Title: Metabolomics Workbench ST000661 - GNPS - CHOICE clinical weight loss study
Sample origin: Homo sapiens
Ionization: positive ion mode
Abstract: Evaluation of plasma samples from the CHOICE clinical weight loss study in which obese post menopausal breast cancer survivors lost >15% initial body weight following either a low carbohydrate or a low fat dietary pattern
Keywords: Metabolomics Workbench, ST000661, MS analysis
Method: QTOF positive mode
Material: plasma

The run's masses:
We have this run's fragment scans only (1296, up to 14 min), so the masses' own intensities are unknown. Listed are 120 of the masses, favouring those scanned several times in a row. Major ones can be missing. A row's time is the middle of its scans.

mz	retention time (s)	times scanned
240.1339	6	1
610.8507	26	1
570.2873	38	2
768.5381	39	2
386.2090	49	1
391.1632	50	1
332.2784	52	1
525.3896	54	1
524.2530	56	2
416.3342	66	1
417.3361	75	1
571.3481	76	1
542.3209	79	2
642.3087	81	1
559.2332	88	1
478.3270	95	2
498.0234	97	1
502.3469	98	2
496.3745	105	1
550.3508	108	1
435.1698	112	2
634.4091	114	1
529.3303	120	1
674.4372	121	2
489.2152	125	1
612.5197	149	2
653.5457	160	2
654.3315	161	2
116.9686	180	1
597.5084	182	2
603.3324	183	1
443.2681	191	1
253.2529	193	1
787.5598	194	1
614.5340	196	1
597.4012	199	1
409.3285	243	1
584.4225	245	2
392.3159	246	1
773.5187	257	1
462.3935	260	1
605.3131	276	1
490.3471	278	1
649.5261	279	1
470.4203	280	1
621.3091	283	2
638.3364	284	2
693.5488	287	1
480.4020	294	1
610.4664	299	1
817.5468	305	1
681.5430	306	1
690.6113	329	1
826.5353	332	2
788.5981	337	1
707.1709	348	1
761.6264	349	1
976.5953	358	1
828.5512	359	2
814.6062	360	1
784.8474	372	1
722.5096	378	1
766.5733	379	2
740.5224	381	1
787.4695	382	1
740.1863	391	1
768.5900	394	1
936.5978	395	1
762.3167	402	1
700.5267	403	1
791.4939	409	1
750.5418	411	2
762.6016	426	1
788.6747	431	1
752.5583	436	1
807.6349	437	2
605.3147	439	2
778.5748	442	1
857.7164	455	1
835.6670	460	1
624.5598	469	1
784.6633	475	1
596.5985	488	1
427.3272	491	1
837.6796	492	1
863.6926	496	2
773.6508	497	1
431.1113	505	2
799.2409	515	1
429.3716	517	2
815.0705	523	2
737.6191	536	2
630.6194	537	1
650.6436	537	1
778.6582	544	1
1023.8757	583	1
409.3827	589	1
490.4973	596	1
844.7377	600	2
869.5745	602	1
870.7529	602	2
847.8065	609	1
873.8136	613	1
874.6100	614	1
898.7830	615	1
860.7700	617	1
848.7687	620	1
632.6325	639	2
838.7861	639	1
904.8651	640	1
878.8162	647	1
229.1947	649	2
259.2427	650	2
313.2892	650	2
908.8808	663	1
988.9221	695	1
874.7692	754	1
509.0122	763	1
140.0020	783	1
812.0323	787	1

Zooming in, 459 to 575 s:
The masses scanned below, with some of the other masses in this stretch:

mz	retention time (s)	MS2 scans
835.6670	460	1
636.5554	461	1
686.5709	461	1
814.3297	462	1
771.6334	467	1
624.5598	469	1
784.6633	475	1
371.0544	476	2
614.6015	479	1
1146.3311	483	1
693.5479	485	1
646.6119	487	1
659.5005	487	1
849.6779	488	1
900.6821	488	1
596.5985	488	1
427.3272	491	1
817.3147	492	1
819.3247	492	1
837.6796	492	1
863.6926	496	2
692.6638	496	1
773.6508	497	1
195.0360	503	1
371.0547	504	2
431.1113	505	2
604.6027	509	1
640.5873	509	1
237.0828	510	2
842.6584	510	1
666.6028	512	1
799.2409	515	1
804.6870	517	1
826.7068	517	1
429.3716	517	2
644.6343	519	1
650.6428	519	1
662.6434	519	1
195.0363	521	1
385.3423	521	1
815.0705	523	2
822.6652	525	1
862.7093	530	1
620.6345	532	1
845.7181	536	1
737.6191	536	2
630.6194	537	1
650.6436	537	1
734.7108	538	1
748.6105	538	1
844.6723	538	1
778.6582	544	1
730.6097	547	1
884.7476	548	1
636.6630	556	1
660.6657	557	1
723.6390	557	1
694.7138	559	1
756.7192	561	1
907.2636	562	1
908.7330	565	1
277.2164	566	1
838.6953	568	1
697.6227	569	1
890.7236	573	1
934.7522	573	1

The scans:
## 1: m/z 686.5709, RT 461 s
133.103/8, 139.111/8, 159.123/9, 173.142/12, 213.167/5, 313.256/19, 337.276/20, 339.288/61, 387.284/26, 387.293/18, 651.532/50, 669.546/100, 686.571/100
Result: C43H76NO5+; most likely C43H72O5 as [M+NH4]+. No structure assigned. Estimated probability 0.97. Class: Glycerolipids.
Peak formulas, by exact mass:
  139.111 C9H15O+
  337.276 C24H35N+•
  339.288 C21H39O3+
  651.532 C43H71O4+
  669.546 C43H73O5+
  686.571 C43H76NO5+ precursor

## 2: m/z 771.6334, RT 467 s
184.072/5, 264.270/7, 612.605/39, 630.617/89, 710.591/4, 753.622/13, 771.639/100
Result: The ion is C44H88N2O6P+. Estimated probability 0.99. Class: Organic phosphoric acids and derivatives.
Peak formulas, by exact mass:
  264.270 C18H34N+
  630.617 C42H80NO2+
  771.639 C44H88N2O6P+ precursor

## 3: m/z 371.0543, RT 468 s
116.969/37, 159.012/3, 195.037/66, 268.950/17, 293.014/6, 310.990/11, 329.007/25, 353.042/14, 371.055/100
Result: Reads as metal adduct ion. Estimated probability 0.78.

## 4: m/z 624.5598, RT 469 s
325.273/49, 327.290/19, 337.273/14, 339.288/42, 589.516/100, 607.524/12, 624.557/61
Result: C38H74NO5+; most likely C38H70O5 as [M+NH4]+. No structure assigned. Estimated probability 1.00. Class: Glycerolipids.
Peak formulas, by exact mass:
  325.273 C20H37O3+
  327.290 C20H39O3+
  337.273 C21H37O3+
  339.288 C21H39O3+
  589.516 C38H69O4+
  624.557 C38H74NO5+ precursor

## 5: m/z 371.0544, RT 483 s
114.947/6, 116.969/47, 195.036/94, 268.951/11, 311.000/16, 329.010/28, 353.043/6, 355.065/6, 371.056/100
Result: Reads as metal adduct ion. Estimated probability 0.78.

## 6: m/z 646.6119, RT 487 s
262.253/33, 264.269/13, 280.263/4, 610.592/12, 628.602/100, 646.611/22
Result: The ion is C42H80NO3+. Estimated probability 0.99. Class: Sphingolipids.
Peak formulas, by exact mass:
  262.253 C18H32N+
  264.269 C18H34N+
  280.263 C18H34NO+
  610.592 C42H76NO+
  628.602 C42H78NO2+
  646.611 C42H80NO3+ precursor

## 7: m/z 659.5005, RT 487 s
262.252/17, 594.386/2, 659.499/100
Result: Best ion formula, uncertain: C39H72KO5+. Another ion of the same compound would help confirm this.

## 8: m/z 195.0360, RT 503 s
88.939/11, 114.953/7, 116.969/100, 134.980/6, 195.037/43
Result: Reads as inorganic or metal-containing ion. Estimated probability 0.80.

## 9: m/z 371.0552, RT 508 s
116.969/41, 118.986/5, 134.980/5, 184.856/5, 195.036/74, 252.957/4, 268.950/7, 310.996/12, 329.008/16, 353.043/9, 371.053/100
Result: Reads as metal adduct ion. Estimated probability 0.78.

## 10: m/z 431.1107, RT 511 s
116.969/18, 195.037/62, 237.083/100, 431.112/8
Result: Ranked ion formulas (unconfirmed): C17H23N2O9S+, score 0.36.

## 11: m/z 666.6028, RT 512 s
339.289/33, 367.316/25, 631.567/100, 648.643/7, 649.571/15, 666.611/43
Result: C41H80NO5+; most likely C41H76O5 as [M+NH4]+. No structure assigned. Estimated probability 0.99. Class: Glycerolipids.
Peak formulas, by exact mass:
  339.289 C21H39O3+
  631.567 C41H75O4+
  666.611 C41H80NO5+ precursor

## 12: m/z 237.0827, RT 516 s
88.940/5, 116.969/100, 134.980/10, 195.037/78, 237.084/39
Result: Reads as inorganic or metal-containing ion. Estimated probability 0.93.

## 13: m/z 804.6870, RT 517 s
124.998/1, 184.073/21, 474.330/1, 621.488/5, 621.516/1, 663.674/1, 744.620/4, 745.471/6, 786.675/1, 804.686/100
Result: The ion is C46H95NO7P+. Estimated probability 0.97. Class: Glycerophospholipids.
Peak formulas, by exact mass:
  184.073 C5H15NO4P+
  621.488 C34H70O7P+
  786.675 C46H93NO6P+
  804.686 C46H95NO7P+ precursor

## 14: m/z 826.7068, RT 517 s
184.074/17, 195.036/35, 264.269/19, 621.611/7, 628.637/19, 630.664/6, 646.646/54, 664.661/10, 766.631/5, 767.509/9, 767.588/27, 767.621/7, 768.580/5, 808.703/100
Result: C49H96NO8+; most likely C49H95NO8 as [M+H]+. No structure assigned. Estimated probability 0.92.
Peak formulas, by exact mass:
  264.269 C18H34N+
  628.637 C43H82NO+
  664.661 C43H86NO3+
  808.703 C49H94NO7+

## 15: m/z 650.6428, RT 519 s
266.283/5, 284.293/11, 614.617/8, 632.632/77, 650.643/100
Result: A weak lead: Cer 42:1;O2, C42H83NO3, [M+H]+. Estimated probability 0.66.
Peak formulas, by exact mass:
  266.283 C18H36N+
  632.632 C42H82NO2+
  650.643 C42H84NO3+ precursor

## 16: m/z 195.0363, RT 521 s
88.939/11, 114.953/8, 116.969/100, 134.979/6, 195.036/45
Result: Reads as inorganic or metal-containing ion. Estimated probability 0.80.

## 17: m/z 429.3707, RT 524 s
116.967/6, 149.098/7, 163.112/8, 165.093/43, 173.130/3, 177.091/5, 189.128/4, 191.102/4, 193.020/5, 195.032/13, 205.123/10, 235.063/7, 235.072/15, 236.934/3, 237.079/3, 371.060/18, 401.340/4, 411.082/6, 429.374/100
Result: Best ion formula, uncertain: C29H49O2+. This scan alone may not settle the call.

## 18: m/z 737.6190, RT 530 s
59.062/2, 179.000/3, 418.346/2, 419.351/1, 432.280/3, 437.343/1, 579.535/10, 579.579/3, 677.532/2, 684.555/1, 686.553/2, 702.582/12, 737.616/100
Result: The ion is C47H81N2O4+. Another ion of the same compound would help confirm this. Estimated probability 0.92.
Peak formulas, by exact mass:
  418.346 C30H44N+
  437.343 C30H45O2+
  579.535 C37H71O4+
  702.582 C47H76NO3+
  737.616 C47H81N2O4+ precursor

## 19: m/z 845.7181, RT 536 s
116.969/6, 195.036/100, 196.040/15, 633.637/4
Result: Best ion formula, uncertain: C49H99NO7P+. What was isolated is the M+1 isotope of that ion. Estimated probability 0.55.

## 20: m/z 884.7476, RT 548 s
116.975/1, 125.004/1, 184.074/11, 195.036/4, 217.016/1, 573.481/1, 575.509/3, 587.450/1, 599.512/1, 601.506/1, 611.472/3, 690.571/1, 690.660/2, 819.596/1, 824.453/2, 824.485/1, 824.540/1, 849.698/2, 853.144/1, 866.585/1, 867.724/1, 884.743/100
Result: [M+H]+ of PC O-44:2, C52H102NO7P (rule-based lipid annotation).
Peak formulas, by exact mass:
  184.074 C5H15NO4P+
  867.724 C52H100O7P+
  884.743 C52H103NO7P+ precursor

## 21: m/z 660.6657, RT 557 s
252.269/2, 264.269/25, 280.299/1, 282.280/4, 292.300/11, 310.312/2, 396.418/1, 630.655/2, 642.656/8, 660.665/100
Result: Lipid: Cer 44:1;O2 (C44H87NO3, [M+H-H2O]+).
Peak formulas, by exact mass:
  252.269 C17H34N+
  264.269 C18H34N+
  280.299 C19H38N+
  282.280 C18H36NO+
  292.300 C20H38N+
  310.312 C20H40NO+
  396.418 C26H54NO+
  630.655 C43H84NO+
  642.656 C44H84NO+
  660.665 C44H86NO2+ precursor

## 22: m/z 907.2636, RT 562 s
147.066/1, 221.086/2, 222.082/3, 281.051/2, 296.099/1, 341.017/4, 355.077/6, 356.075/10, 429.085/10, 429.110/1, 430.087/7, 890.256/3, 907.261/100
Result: Reads as siloxane background ion. Estimated probability 0.95.

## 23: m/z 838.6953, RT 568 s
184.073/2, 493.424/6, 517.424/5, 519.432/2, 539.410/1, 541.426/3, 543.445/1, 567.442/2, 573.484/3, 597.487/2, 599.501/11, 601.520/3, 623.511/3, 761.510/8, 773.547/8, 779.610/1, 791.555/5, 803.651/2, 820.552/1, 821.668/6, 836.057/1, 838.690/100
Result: The ion is C53H92NO6+. Estimated probability 0.96. Class: Glycerolipids.
Peak formulas, by exact mass:
  493.424 C31H57O4+
  517.424 C33H57O4+
  539.410 C35H55O4+
  541.426 C35H57O4+
  567.442 C37H59O4+
  597.487 C39H65O4+
  599.501 C39H67O4+
  601.520 C39H69O4+
  623.511 C37H69NO6+•
  821.668 C53H89O6+
  838.690 C53H92NO6+ precursor

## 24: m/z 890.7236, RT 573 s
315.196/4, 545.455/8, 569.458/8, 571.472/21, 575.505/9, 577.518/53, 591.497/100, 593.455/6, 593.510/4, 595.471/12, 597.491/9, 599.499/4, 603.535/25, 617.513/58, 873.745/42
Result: Best ion formula, uncertain: C57H96NO6+.
Peak formulas, by exact mass:
  315.196 C20H27O3+
  545.455 C35H61O4+
  569.458 C37H61O4+
  571.472 C37H63O4+
  575.505 C37H67O4+
  577.518 C37H69O4+
  591.497 C37H67O5+
  593.455 C39H61O4+
  595.471 C39H63O4+
  603.535 C39H71O4+
  617.513 C39H69O5+

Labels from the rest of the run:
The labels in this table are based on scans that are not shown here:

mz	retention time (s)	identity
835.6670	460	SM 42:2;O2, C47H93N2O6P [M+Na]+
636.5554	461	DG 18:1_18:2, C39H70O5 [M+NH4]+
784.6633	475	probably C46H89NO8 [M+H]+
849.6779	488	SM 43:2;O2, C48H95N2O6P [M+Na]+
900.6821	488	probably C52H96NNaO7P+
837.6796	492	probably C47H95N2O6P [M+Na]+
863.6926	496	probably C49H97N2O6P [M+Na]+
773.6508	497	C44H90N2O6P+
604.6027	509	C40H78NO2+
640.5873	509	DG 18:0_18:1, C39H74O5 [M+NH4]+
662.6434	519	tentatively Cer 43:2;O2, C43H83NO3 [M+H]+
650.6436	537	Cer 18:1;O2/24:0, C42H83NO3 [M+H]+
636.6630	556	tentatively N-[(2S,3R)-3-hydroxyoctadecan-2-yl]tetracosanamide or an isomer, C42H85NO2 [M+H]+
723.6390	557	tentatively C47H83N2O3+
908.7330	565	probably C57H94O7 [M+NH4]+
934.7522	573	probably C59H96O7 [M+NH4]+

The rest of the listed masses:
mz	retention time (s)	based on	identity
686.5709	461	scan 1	probably C43H72O5 [M+NH4]+
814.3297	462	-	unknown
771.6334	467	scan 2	C44H88N2O6P+
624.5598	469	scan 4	probably C38H70O5 [M+NH4]+
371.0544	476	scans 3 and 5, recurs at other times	probably a metal adduct ion (perhaps background, or a peak's tail)
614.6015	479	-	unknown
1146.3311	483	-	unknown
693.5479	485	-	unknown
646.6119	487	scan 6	C42H80NO3+
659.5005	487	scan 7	tentatively C39H72KO5+
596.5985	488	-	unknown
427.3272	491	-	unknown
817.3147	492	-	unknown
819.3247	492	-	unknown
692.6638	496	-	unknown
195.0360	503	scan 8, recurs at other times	probably an inorganic or metal-containing ion (perhaps background, or a peak's tail)
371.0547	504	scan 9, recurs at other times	probably a metal adduct ion (perhaps background, or a peak's tail)
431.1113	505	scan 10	unknown
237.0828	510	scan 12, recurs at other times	probably an inorganic or metal-containing ion (perhaps background, or a peak's tail)
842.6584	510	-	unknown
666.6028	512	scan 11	probably C41H76O5 [M+NH4]+
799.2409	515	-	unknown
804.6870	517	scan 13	C46H95NO7P+
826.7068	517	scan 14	probably C49H95NO8 [M+H]+
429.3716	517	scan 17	tentatively C29H49O2+
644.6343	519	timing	probably [M+H-H2O]+ of the molecule that gives 662.6434 (tentatively Cer 43:2;O2)
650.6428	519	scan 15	tentatively Cer 42:1;O2, C42H83NO3 [M+H]+
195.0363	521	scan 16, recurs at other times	probably an inorganic or metal-containing ion (perhaps background, or a peak's tail)
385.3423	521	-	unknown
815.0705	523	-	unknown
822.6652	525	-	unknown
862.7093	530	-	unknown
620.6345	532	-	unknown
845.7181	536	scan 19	perhaps an isotope peak of C49H99NO7P+
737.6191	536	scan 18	probably C47H81N2O4+
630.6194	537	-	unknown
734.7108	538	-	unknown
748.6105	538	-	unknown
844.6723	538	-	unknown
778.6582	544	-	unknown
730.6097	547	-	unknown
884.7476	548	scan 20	PC O-44:2, C52H102NO7P [M+H]+
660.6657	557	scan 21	Cer 44:1;O2, C44H87NO3 [M+H-H2O]+
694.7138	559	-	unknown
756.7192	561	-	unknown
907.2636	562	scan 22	probably a siloxane background ion
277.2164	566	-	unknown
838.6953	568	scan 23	C53H92NO6+
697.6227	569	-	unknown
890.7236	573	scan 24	tentatively C57H96NO6+

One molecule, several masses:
- At 519 s, 2 masses probably come from one molecule, tentatively Cer 43:2;O2 (C43H83NO3): 662.6434 [M+H]+ and 644.6343 [M+H-H2O]+.